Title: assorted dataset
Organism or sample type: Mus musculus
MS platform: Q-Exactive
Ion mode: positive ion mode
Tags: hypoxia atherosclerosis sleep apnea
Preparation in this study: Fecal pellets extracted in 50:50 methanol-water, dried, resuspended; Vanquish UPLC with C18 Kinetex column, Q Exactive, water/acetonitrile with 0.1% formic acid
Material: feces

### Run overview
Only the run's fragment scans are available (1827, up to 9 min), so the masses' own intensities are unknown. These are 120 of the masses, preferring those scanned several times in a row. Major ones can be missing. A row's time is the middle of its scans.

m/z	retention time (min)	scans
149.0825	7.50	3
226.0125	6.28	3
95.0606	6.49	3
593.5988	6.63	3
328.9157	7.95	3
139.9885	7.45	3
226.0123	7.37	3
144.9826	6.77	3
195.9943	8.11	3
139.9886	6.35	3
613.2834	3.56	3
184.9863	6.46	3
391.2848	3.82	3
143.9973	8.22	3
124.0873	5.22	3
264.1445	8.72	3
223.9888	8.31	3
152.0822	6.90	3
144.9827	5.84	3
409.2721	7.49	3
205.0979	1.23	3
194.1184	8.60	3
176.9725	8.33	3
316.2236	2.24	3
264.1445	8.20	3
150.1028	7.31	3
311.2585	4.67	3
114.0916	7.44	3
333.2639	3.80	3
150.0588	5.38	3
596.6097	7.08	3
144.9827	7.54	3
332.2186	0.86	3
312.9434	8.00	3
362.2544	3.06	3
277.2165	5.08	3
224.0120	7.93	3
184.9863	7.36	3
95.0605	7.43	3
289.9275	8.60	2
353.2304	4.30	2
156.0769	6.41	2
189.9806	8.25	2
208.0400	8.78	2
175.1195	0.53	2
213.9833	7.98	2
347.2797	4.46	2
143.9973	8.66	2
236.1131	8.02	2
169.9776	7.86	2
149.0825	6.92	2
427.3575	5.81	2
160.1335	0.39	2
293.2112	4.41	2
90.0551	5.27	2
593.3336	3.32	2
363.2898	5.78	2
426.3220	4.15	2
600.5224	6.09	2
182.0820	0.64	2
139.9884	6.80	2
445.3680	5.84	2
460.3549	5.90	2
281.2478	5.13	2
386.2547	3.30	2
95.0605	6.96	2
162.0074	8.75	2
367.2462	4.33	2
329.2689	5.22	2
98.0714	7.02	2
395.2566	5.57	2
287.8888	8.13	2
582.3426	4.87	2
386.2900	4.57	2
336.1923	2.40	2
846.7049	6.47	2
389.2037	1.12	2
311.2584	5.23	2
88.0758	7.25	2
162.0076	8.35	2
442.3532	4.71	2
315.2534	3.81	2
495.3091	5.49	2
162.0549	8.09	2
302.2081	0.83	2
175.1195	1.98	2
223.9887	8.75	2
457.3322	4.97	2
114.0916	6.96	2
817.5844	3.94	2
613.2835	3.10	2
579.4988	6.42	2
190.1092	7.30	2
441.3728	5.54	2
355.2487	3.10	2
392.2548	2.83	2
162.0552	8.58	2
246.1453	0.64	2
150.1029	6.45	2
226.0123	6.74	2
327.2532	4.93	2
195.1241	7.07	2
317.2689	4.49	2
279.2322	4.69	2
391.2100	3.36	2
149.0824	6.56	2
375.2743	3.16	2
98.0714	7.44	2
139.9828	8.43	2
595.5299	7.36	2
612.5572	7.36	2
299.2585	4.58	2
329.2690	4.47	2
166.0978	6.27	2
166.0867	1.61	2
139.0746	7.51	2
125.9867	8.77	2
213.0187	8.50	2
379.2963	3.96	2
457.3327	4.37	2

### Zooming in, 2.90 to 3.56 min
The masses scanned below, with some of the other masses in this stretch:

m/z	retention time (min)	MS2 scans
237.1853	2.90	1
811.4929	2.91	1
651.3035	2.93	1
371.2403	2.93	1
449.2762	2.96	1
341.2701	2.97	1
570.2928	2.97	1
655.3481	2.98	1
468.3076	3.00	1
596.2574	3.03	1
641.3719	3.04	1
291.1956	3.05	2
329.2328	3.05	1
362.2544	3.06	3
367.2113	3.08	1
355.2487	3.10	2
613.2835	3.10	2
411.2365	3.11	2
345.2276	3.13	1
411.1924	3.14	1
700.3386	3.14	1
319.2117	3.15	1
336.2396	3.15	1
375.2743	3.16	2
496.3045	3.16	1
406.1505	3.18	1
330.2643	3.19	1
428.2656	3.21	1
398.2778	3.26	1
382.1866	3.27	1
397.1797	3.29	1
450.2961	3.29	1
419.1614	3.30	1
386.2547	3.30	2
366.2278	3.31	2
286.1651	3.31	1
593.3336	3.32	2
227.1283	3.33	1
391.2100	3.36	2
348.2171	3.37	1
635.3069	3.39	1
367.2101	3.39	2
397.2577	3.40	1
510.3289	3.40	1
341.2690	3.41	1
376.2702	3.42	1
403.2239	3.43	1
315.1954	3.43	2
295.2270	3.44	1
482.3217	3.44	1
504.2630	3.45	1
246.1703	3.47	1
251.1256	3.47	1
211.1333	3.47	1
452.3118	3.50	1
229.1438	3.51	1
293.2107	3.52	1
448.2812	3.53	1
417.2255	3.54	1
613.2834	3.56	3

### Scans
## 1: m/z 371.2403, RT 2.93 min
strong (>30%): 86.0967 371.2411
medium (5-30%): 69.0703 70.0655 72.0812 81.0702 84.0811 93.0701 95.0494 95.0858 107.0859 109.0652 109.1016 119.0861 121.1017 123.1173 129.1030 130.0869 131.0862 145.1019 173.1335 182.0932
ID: Fragments with one fitting formula: 173.1335 C13H17+, 145.1019 C11H13+, 131.0862 C10H11+, 130.0869 C6H12NO2+, 129.1030 C6H13N2O+, 123.1173 C9H15+, 119.0861 C9H11+, 109.1016 C8H13+, 109.0652 C7H9O+, 107.0859 C8H11+, 95.0858 C7H11+, 95.0494 C6H7O+, 93.0701 C7H9+, 86.0967 C5H12N+, 84.0811 C5H10N+, 81.0702 C6H9+, 72.0812 C4H10N+, 70.0655 C4H8N+, 69.0703 C5H9+. Commonly read as 86.0967 (leucine or isoleucine immonium), 84.0811 (lysine or pipecolate immonium), 70.0655 (proline immonium), though other structures fit. Ranked ion formulas (unconfirmed): C16H31N6O4+ 0.25. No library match.

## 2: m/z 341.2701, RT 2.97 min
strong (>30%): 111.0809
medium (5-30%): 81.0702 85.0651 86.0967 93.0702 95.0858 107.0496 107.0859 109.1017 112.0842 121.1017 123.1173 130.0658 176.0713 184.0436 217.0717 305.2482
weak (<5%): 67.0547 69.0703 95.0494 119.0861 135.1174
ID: C20H37O4+; most likely C20H36O4 as [M+H]+. No structure assigned. Estimated probability 0.76.
Fragment ions: m/z 67.0547 C5H7+ | m/z 69.0703 C5H9+ | m/z 81.0702 C6H9+ | m/z 85.0651 C5H9O+ | m/z 93.0702 C7H9+ | m/z 95.0494 C6H7O+ | m/z 95.0858 C7H11+ | m/z 107.0496 C7H7O+ | m/z 107.0859 C8H11+ | m/z 109.1017 C8H13+ | m/z 111.0809 C7H11O+ | m/z 119.0861 C9H11+ | m/z 123.1173 C9H15+ | m/z 305.2482 C20H33O2+

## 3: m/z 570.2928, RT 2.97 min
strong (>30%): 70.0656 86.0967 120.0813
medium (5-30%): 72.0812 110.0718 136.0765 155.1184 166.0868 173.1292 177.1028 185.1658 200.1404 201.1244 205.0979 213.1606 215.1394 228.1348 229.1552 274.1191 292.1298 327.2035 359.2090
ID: Ion formula probably C29H40N5O7+. The call may need more than this one scan. Estimated probability 0.55.
Fragment ions: m/z 70.0656 C4H8N+ | m/z 72.0812 C4H10N+ | m/z 86.0967 C5H12N+ | m/z 110.0718 C5H8N3+ | m/z 120.0813 C8H10N+ | m/z 136.0765 C8H10NO+ | m/z 155.1184 C8H15N2O+ | m/z 166.0868 C9H12NO2+ | m/z 173.1292 C8H17N2O2+ | m/z 177.1028 C10H13N2O+ | m/z 185.1658 C10H21N2O+ | m/z 200.1404 C9H18N3O2+ | m/z 201.1244 C9H17N2O3+ | m/z 205.0979 C11H13N2O2+ | m/z 213.1606 C11H21N2O2+ | m/z 215.1394 C10H19N2O3+ | m/z 228.1348 C10H18N3O3+ | m/z 229.1552 C11H21N2O3+ | m/z 274.1191 C14H16N3O3+ | m/z 292.1298 C14H18N3O4+ | m/z 327.2035 C15H27N4O4+

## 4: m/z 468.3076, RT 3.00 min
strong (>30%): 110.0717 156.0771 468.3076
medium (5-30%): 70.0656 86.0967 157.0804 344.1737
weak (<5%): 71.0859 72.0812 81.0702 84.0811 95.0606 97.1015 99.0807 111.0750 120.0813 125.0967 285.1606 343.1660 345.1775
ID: C24H42N3O6+; most likely C24H41N3O6 as [M+H]+. No structure assigned. Estimated probability 0.85. Likely class: Carboxylic acids and derivatives. A better scan would help confirm this.
Fragment ions: m/z 70.0656 C4H8N+ | m/z 84.0811 C5H10N+ | m/z 86.0967 C5H12N+ | m/z 110.0717 C5H8N3+ | m/z 156.0771 C6H10N3O2+ | m/z 468.3076 C24H42N3O6+ precursor

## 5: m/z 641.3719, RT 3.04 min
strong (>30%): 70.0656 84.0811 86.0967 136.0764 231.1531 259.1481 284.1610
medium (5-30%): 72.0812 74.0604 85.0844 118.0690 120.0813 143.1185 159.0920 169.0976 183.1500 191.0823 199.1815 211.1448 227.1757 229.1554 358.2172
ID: Fragments with one fitting formula: 169.0976 C8H13N2O2+, 159.0920 C10H11N2+, 143.1185 C7H15N2O+, 136.0764 C8H10NO+, 120.0813 C8H10N+, 86.0967 C5H12N+, 84.0811 C5H10N+, 74.0604 C3H8NO+, 72.0812 C4H10N+, 70.0656 C4H8N+. Commonly read as 136.0764 (tyrosine immonium), 120.0813 (phenylalanine immonium), 86.0967 (leucine or isoleucine immonium), though other structures fit. No formula scored well. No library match.

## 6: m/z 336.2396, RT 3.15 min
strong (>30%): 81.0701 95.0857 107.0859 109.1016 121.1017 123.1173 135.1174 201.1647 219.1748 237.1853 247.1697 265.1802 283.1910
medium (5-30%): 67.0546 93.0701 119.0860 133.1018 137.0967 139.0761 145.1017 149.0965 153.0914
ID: C16H34NO6+; most likely C16H30O6 as [M+NH4]+. No structure assigned. Estimated probability 0.92. Likely class: Fatty Acyls.
Fragment ions: m/z 67.0546 C5H7+ | m/z 81.0701 C6H9+ | m/z 93.0701 C7H9+ | m/z 95.0857 C7H11+ | m/z 107.0859 C8H11+ | m/z 109.1016 C8H13+ | m/z 119.0860 C9H11+ | m/z 123.1173 C9H15+ | m/z 133.1018 C10H13+ | m/z 137.0967 C9H13O+ | m/z 139.0761 C8H11O2+ | m/z 145.1017 C11H13+ | m/z 149.0965 C10H13O+ | m/z 153.0914 C9H13O2+ | m/z 201.1647 C15H21+ | m/z 219.1748 C15H23O+ | m/z 237.1853 C15H25O2+ | m/z 247.1697 C16H23O2+ | m/z 265.1802 C16H25O3+ | m/z 283.1910 C16H27O4+
Chance of each structure for C16H30O6 [M+NH4]+: 7,8-dihydroxyhexadecanedioic acid, O=C(O)CCCCCCCC(O)C(O)CCCCCC(=O)O, p=14% | other, p=86%

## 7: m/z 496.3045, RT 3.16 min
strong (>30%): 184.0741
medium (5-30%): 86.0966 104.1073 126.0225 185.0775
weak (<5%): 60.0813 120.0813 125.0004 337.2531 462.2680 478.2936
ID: C23H47NO8P+; most likely C23H46NO8P as [M+H]+. No structure assigned. Estimated probability 0.96. Likely class: Glycerophospholipids.
Fragment ions: m/z 86.0966 C5H12N+ | m/z 104.1073 C5H14NO+ | m/z 125.0004 C2H6O4P+ | m/z 184.0741 C5H15NO4P+

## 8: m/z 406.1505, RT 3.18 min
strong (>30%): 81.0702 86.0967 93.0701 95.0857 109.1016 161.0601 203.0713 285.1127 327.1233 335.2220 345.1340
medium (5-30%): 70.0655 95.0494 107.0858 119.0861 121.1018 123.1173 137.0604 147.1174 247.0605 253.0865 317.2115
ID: Ion formula C20H24NO8+; adduct and structure open. Estimated probability 0.99.
Fragment ions: m/z 81.0702 C6H9+ | m/z 93.0701 C7H9+ | m/z 95.0494 C6H7O+ | m/z 95.0857 C7H11+ | m/z 107.0858 C8H11+ | m/z 109.1016 C8H13+ | m/z 119.0861 C9H11+ | m/z 123.1173 C9H15+ | m/z 137.0604 C8H9O2+ | m/z 147.1174 C11H15+ | m/z 161.0601 C10H9O2+ | m/z 203.0713 C12H11O3+ | m/z 247.0605 C13H11O5+ | m/z 253.0865 C16H13O3+ | m/z 285.1127 C17H17O4+ | m/z 327.1233 C19H19O5+ | m/z 345.1340 C19H21O6+

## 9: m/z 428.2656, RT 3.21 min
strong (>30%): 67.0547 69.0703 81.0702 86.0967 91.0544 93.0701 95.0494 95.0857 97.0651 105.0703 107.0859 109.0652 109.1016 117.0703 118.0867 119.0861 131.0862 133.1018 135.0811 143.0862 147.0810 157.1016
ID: Ion formula C22H38NO7+; adduct and structure open. Estimated probability 1.00.
Fragment ions: m/z 67.0547 C5H7+ | m/z 69.0703 C5H9+ | m/z 81.0702 C6H9+ | m/z 91.0544 C7H7+ | m/z 93.0701 C7H9+ | m/z 95.0494 C6H7O+ | m/z 95.0857 C7H11+ | m/z 97.0651 C6H9O+ | m/z 105.0703 C8H9+ | m/z 107.0859 C8H11+ | m/z 109.0652 C7H9O+ | m/z 109.1016 C8H13+ | m/z 117.0703 C9H9+ | m/z 119.0861 C9H11+ | m/z 131.0862 C10H11+ | m/z 133.1018 C10H13+ | m/z 135.0811 C9H11O+ | m/z 143.0862 C11H11+ | m/z 147.0810 C10H11O+ | m/z 157.1016 C12H13+

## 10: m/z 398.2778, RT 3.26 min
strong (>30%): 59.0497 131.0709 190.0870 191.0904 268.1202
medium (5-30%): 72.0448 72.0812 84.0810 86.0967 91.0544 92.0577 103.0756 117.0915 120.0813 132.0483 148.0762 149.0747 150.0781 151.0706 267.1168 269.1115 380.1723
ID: Fragments with one fitting formula: 131.0709 C6H11O3+, 120.0813 C8H10N+, 117.0915 C6H13O2+, 103.0756 C5H11O2+, 91.0544 C7H7+, 86.0967 C5H12N+, 84.0810 C5H10N+, 72.0812 C4H10N+, 72.0448 C3H6NO+, 59.0497 C3H7O+. Commonly read as 91.0544 (benzyl or tropylium), though other structures fit. No formula scored well. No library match.

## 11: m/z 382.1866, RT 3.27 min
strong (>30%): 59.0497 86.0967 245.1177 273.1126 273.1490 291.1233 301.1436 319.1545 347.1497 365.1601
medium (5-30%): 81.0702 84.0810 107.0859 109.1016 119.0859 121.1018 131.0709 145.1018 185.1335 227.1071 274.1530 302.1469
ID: Ion formula C19H28NO7+; adduct and structure open. Estimated probability 0.94.
Fragment ions: m/z 59.0497 C3H7O+ | m/z 81.0702 C6H9+ | m/z 107.0859 C8H11+ | m/z 109.1016 C8H13+ | m/z 119.0859 C9H11+ | m/z 131.0709 C6H11O3+ | m/z 145.1018 C11H13+ | m/z 185.1335 C14H17+ | m/z 245.1177 C15H17O3+ | m/z 273.1126 C16H17O4+ | m/z 273.1490 C17H21O3+ | m/z 291.1233 C16H19O5+ | m/z 301.1436 C18H21O4+ | m/z 319.1545 C18H23O5+ | m/z 347.1497 C19H23O6+ | m/z 365.1601 C19H25O7+

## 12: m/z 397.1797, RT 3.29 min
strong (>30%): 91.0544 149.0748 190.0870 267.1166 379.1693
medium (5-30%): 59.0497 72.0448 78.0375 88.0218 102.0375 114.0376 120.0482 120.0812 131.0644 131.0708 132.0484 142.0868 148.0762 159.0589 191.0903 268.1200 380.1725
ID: C19H29N2O5S+; most likely C19H28N2O5S as [M+H]+. No structure assigned. Estimated probability 0.99.
Fragment ions: m/z 59.0497 C3H7O+ | m/z 72.0448 C3H6NO+ | m/z 78.0375 C2H8NS+ | m/z 88.0218 C3H6NS+ | m/z 91.0544 C7H7+ | m/z 102.0375 C4H8NS+ | m/z 114.0376 C5H8NS+ | m/z 120.0482 C4H10NOS+ | m/z 120.0812 C8H10N+ | m/z 131.0644 C5H11N2S+ | m/z 131.0708 C6H11O3+ | m/z 132.0484 C5H10NOS+ | m/z 142.0868 C7H12NO2+ | m/z 148.0762 C9H10NO+ | m/z 149.0748 C5H13N2OS+ | m/z 159.0589 C6H11N2OS+ | m/z 190.0870 C11H12NO2+ | m/z 267.1166 C13H19N2O2S+ | m/z 379.1693 C19H27N2O4S+
Chance of each structure for C19H28N2O5S [M+H]+: CC(C)(CO)C(O)C(=O)NCCC(=O)NCCSC(=O)Cc1ccccc1 (in silico), p=21% | other, p=79%

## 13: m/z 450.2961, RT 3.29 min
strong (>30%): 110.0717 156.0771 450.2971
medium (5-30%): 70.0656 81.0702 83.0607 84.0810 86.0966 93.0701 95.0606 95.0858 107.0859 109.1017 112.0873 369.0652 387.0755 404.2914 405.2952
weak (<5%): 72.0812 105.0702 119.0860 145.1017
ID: Ion formula probably C24H40N3O5+. Estimated probability 0.53.
Fragment ions: m/z 70.0656 C4H8N+ | m/z 72.0812 C4H10N+ | m/z 81.0702 C6H9+ | m/z 83.0607 C4H7N2+ | m/z 84.0810 C5H10N+ | m/z 86.0966 C5H12N+ | m/z 93.0701 C7H9+ | m/z 95.0606 C5H7N2+ | m/z 95.0858 C7H11+ | m/z 105.0702 C8H9+ | m/z 107.0859 C8H11+ | m/z 109.1017 C8H13+ | m/z 110.0717 C5H8N3+ | m/z 112.0873 C5H10N3+ | m/z 119.0860 C9H11+ | m/z 145.1017 C11H13+ | m/z 156.0771 C6H10N3O2+ | m/z 404.2914 C23H38N3O3+ | m/z 450.2971 C24H40N3O5+ precursor

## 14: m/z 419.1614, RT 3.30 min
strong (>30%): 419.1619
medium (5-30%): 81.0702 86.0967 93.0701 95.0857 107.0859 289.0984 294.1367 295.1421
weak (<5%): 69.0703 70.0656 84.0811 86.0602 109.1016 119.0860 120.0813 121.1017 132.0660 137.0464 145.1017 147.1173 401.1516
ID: Appears at about the same time as scan 12, and together they fit one molecule, C19H28N2O5S, as [M+H]+ there and [M+Na]+ here. That would make the ion C19H28N2NaO5S+.
Fragment ions: m/z 69.0703 C5H9+ | m/z 70.0656 C4H8N+ | m/z 81.0702 C6H9+ | m/z 84.0811 C5H10N+ | m/z 86.0602 C4H8NO+ | m/z 86.0967 C5H12N+ | m/z 93.0701 C7H9+ | m/z 95.0857 C7H11+ | m/z 107.0859 C8H11+ | m/z 109.1016 C8H13+ | m/z 119.0860 C9H11+ | m/z 120.0813 C8H10N+ | m/z 132.0660 C5H10NO3+ | m/z 145.1017 C11H13+ | m/z 147.1173 C11H15+ | m/z 289.0984 C13H18N2NaO2S+ | m/z 401.1516 C19H26N2NaO4S+ | m/z 419.1619 C19H28N2NaO5S+ precursor

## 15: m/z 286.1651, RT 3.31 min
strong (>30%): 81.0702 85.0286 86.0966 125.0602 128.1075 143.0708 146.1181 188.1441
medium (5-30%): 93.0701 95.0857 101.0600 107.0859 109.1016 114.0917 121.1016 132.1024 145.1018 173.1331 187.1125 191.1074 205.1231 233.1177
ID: Ion formula probably C14H24NO5+. Estimated probability 0.78.
Fragment ions: m/z 81.0702 C6H9+ | m/z 85.0286 C4H5O2+ | m/z 93.0701 C7H9+ | m/z 95.0857 C7H11+ | m/z 101.0600 C5H9O2+ | m/z 107.0859 C8H11+ | m/z 109.1016 C8H13+ | m/z 125.0602 C7H9O2+ | m/z 143.0708 C7H11O3+ | m/z 145.1018 C11H13+ | m/z 173.1331 C13H17+ | m/z 187.1125 C13H15O+ | m/z 188.1441 C13H18N+ | m/z 191.1074 C12H15O2+ | m/z 205.1231 C13H17O2+ | m/z 233.1177 C14H17O3+

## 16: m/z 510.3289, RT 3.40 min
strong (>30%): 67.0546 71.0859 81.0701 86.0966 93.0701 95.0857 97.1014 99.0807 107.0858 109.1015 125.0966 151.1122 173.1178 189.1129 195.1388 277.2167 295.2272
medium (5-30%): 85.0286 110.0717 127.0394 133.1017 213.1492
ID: Ion formula C24H48NO10+; adduct and structure open. Estimated probability 0.90.
Fragment ions: m/z 67.0546 C5H7+ | m/z 71.0859 C5H11+ | m/z 81.0701 C6H9+ | m/z 85.0286 C4H5O2+ | m/z 93.0701 C7H9+ | m/z 95.0857 C7H11+ | m/z 97.1014 C7H13+ | m/z 99.0807 C6H11O+ | m/z 107.0858 C8H11+ | m/z 109.1015 C8H13+ | m/z 125.0966 C8H13O+ | m/z 127.0394 C6H7O3+ | m/z 133.1017 C10H13+ | m/z 151.1122 C10H15O+ | m/z 173.1178 C9H17O3+ | m/z 189.1129 C9H17O4+ | m/z 195.1388 C12H19O2+ | m/z 213.1492 C12H21O3+ | m/z 277.2167 C18H29O2+

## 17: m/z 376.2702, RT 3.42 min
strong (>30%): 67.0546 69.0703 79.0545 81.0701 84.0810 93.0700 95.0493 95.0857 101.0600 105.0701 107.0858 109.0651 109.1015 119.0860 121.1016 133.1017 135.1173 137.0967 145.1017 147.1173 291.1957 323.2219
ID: Ion formula C19H38NO6+; adduct and structure open. Estimated probability 1.00.
Fragment ions: m/z 67.0546 C5H7+ | m/z 69.0703 C5H9+ | m/z 79.0545 C6H7+ | m/z 81.0701 C6H9+ | m/z 93.0700 C7H9+ | m/z 95.0493 C6H7O+ | m/z 95.0857 C7H11+ | m/z 101.0600 C5H9O2+ | m/z 105.0701 C8H9+ | m/z 107.0858 C8H11+ | m/z 109.0651 C7H9O+ | m/z 109.1015 C8H13+ | m/z 119.0860 C9H11+ | m/z 133.1017 C10H13+ | m/z 137.0967 C9H13O+ | m/z 145.1017 C11H13+ | m/z 147.1173 C11H15+ | m/z 291.1957 C18H27O3+ | m/z 323.2219 C19H31O4+

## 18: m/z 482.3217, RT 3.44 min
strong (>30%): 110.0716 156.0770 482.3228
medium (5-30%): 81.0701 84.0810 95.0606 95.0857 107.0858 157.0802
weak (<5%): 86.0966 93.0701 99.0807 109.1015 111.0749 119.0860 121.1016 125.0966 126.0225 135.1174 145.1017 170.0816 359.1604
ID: Fragments with one fitting formula: 156.0770 C6H10N3O2+, 110.0716 C5H8N3+, 107.0858 C8H11+, 95.0857 C7H11+, 95.0606 C5H7N2+, 84.0810 C5H10N+, 81.0701 C6H9+. Commonly read as 110.0716 (histidine immonium), though other structures fit. No formula scored well. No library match.

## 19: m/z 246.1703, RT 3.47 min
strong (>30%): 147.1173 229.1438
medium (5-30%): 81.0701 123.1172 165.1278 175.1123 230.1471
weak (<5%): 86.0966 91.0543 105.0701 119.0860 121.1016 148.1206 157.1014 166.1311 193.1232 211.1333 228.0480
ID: Ion formula C12H24NO4+; adduct and structure open. Estimated probability 1.00. Likely class: Fatty Acyls.
Fragment ions: m/z 81.0701 C6H9+ | m/z 105.0701 C8H9+ | m/z 119.0860 C9H11+ | m/z 123.1172 C9H15+ | m/z 147.1173 C11H15+ | m/z 157.1014 C12H13+ | m/z 165.1278 C11H17O+ | m/z 175.1123 C12H15O+ | m/z 211.1333 C12H19O3+ | m/z 229.1438 C12H21O4+

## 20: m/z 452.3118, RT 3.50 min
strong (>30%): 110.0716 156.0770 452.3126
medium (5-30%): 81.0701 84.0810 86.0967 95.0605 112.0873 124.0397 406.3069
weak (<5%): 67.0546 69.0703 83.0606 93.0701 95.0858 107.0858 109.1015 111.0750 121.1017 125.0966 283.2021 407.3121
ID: C24H42N3O5+; most likely C24H41N3O5 as [M+H]+. No structure assigned. Estimated probability 0.88. Likely class: Carboxylic acids and derivatives.
Fragment ions: m/z 67.0546 C5H7+ | m/z 69.0703 C5H9+ | m/z 81.0701 C6H9+ | m/z 83.0606 C4H7N2+ | m/z 84.0810 C5H10N+ | m/z 86.0967 C5H12N+ | m/z 93.0701 C7H9+ | m/z 95.0605 C5H7N2+ | m/z 95.0858 C7H11+ | m/z 107.0858 C8H11+ | m/z 109.1015 C8H13+ | m/z 110.0716 C5H8N3+ | m/z 112.0873 C5H10N3+ | m/z 124.0397 C6H6NO2+ | m/z 125.0966 C8H13O+ | m/z 156.0770 C6H10N3O2+ | m/z 283.2021 C15H27N2O3+ | m/z 406.3069 C23H40N3O3+ | m/z 452.3126 C24H42N3O5+ precursor
Chance of each structure for C24H41N3O5 [M+H]+: O=C(O)CCCCCCCCCCCCCCCCC(=O)NC(Cc1cnc[nH]1)C(=O)O (in silico), p=12% | O=C(CCCCCCCC1OC1CCCCCCCCO)NC(Cc1cnc[nH]1)C(=O)O (in silico), p=4% | other, p=84%

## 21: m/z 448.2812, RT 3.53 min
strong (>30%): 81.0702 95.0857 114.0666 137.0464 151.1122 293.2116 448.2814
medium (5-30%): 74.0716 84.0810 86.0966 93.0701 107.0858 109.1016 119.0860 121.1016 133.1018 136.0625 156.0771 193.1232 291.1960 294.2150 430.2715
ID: Mass differences fit H2O to 430.2715. Fragments with one fitting formula: 156.0771 C6H10N3O2+, 151.1122 C10H15O+, 137.0464 C5H5N4O+, 133.1018 C10H13+, 119.0860 C9H11+, 114.0666 C4H8N3O+, 109.1016 C8H13+, 107.0858 C8H11+, 95.0857 C7H11+, 93.0701 C7H9+, 86.0966 C5H12N+, 84.0810 C5H10N+, 81.0702 C6H9+, 74.0716 C2H8N3+. Commonly read as 86.0966 (leucine or isoleucine immonium), 84.0810 (lysine or pipecolate immonium), though other structures fit. No formula scored well. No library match.

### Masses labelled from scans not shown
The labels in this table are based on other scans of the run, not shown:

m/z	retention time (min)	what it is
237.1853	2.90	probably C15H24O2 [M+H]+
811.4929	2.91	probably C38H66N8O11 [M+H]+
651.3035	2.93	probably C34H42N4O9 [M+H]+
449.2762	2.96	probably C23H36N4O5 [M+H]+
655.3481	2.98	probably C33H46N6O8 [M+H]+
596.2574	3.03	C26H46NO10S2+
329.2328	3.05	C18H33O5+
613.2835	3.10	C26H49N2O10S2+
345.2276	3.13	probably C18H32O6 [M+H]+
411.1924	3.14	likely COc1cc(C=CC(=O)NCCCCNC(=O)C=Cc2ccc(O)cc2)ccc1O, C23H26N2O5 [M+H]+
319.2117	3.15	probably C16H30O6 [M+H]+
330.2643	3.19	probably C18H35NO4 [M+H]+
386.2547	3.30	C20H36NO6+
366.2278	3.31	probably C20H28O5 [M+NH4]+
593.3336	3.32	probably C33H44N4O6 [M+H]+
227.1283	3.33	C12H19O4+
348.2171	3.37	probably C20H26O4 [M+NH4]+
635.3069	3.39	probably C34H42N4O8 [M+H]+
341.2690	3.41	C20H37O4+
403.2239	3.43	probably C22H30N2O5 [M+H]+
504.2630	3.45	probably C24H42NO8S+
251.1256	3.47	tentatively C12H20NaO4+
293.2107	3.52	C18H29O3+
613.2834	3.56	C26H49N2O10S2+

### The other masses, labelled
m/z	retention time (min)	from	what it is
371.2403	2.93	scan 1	no label
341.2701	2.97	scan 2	probably C20H36O4 [M+H]+
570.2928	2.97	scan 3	tentatively C29H40N5O7+
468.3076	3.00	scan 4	probably C24H41N3O6 [M+H]+
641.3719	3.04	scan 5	no label
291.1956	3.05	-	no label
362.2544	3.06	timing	probably [M+NH4]+ of the molecule that gives 345.2276 (C18H32O6)
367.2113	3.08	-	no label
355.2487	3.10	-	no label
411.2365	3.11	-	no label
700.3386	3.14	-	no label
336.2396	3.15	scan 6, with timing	probably [M+NH4]+ of the molecule that gives 319.2117 (C16H30O6)
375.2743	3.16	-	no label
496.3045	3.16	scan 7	probably C23H46NO8P [M+H]+
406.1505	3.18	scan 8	C20H24NO8+
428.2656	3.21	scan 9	C22H38NO7+
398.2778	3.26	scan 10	no label
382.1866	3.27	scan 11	C19H28NO7+
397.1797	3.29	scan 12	probably C19H28N2O5S [M+H]+
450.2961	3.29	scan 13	tentatively C24H40N3O5+
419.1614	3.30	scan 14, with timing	probably [M+Na]+ of the molecule that gives 397.1797 (C19H28N2O5S)
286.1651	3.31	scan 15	tentatively C14H24NO5+
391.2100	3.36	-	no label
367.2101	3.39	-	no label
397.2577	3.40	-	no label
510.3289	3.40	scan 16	C24H48NO10+
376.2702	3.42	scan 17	C19H38NO6+
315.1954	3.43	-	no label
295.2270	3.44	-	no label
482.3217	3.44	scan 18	no label
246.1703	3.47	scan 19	C12H24NO4+
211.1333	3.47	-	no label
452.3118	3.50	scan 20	probably C24H41N3O5 [M+H]+
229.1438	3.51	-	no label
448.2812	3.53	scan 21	no label
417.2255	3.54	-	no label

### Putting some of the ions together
- At 3.13 min, 2 masses probably come from one molecule, C18H32O6: 345.2276 [M+H]+ and 362.2544 [M+NH4]+.
- At 3.15 min, 2 masses probably come from one molecule, C16H30O6: 319.2117 [M+H]+ and 336.2396 [M+NH4]+.
- At 3.29 min, 2 masses probably come from one molecule, C19H28N2O5S: 397.1797 [M+H]+ and 419.1614 [M+Na]+.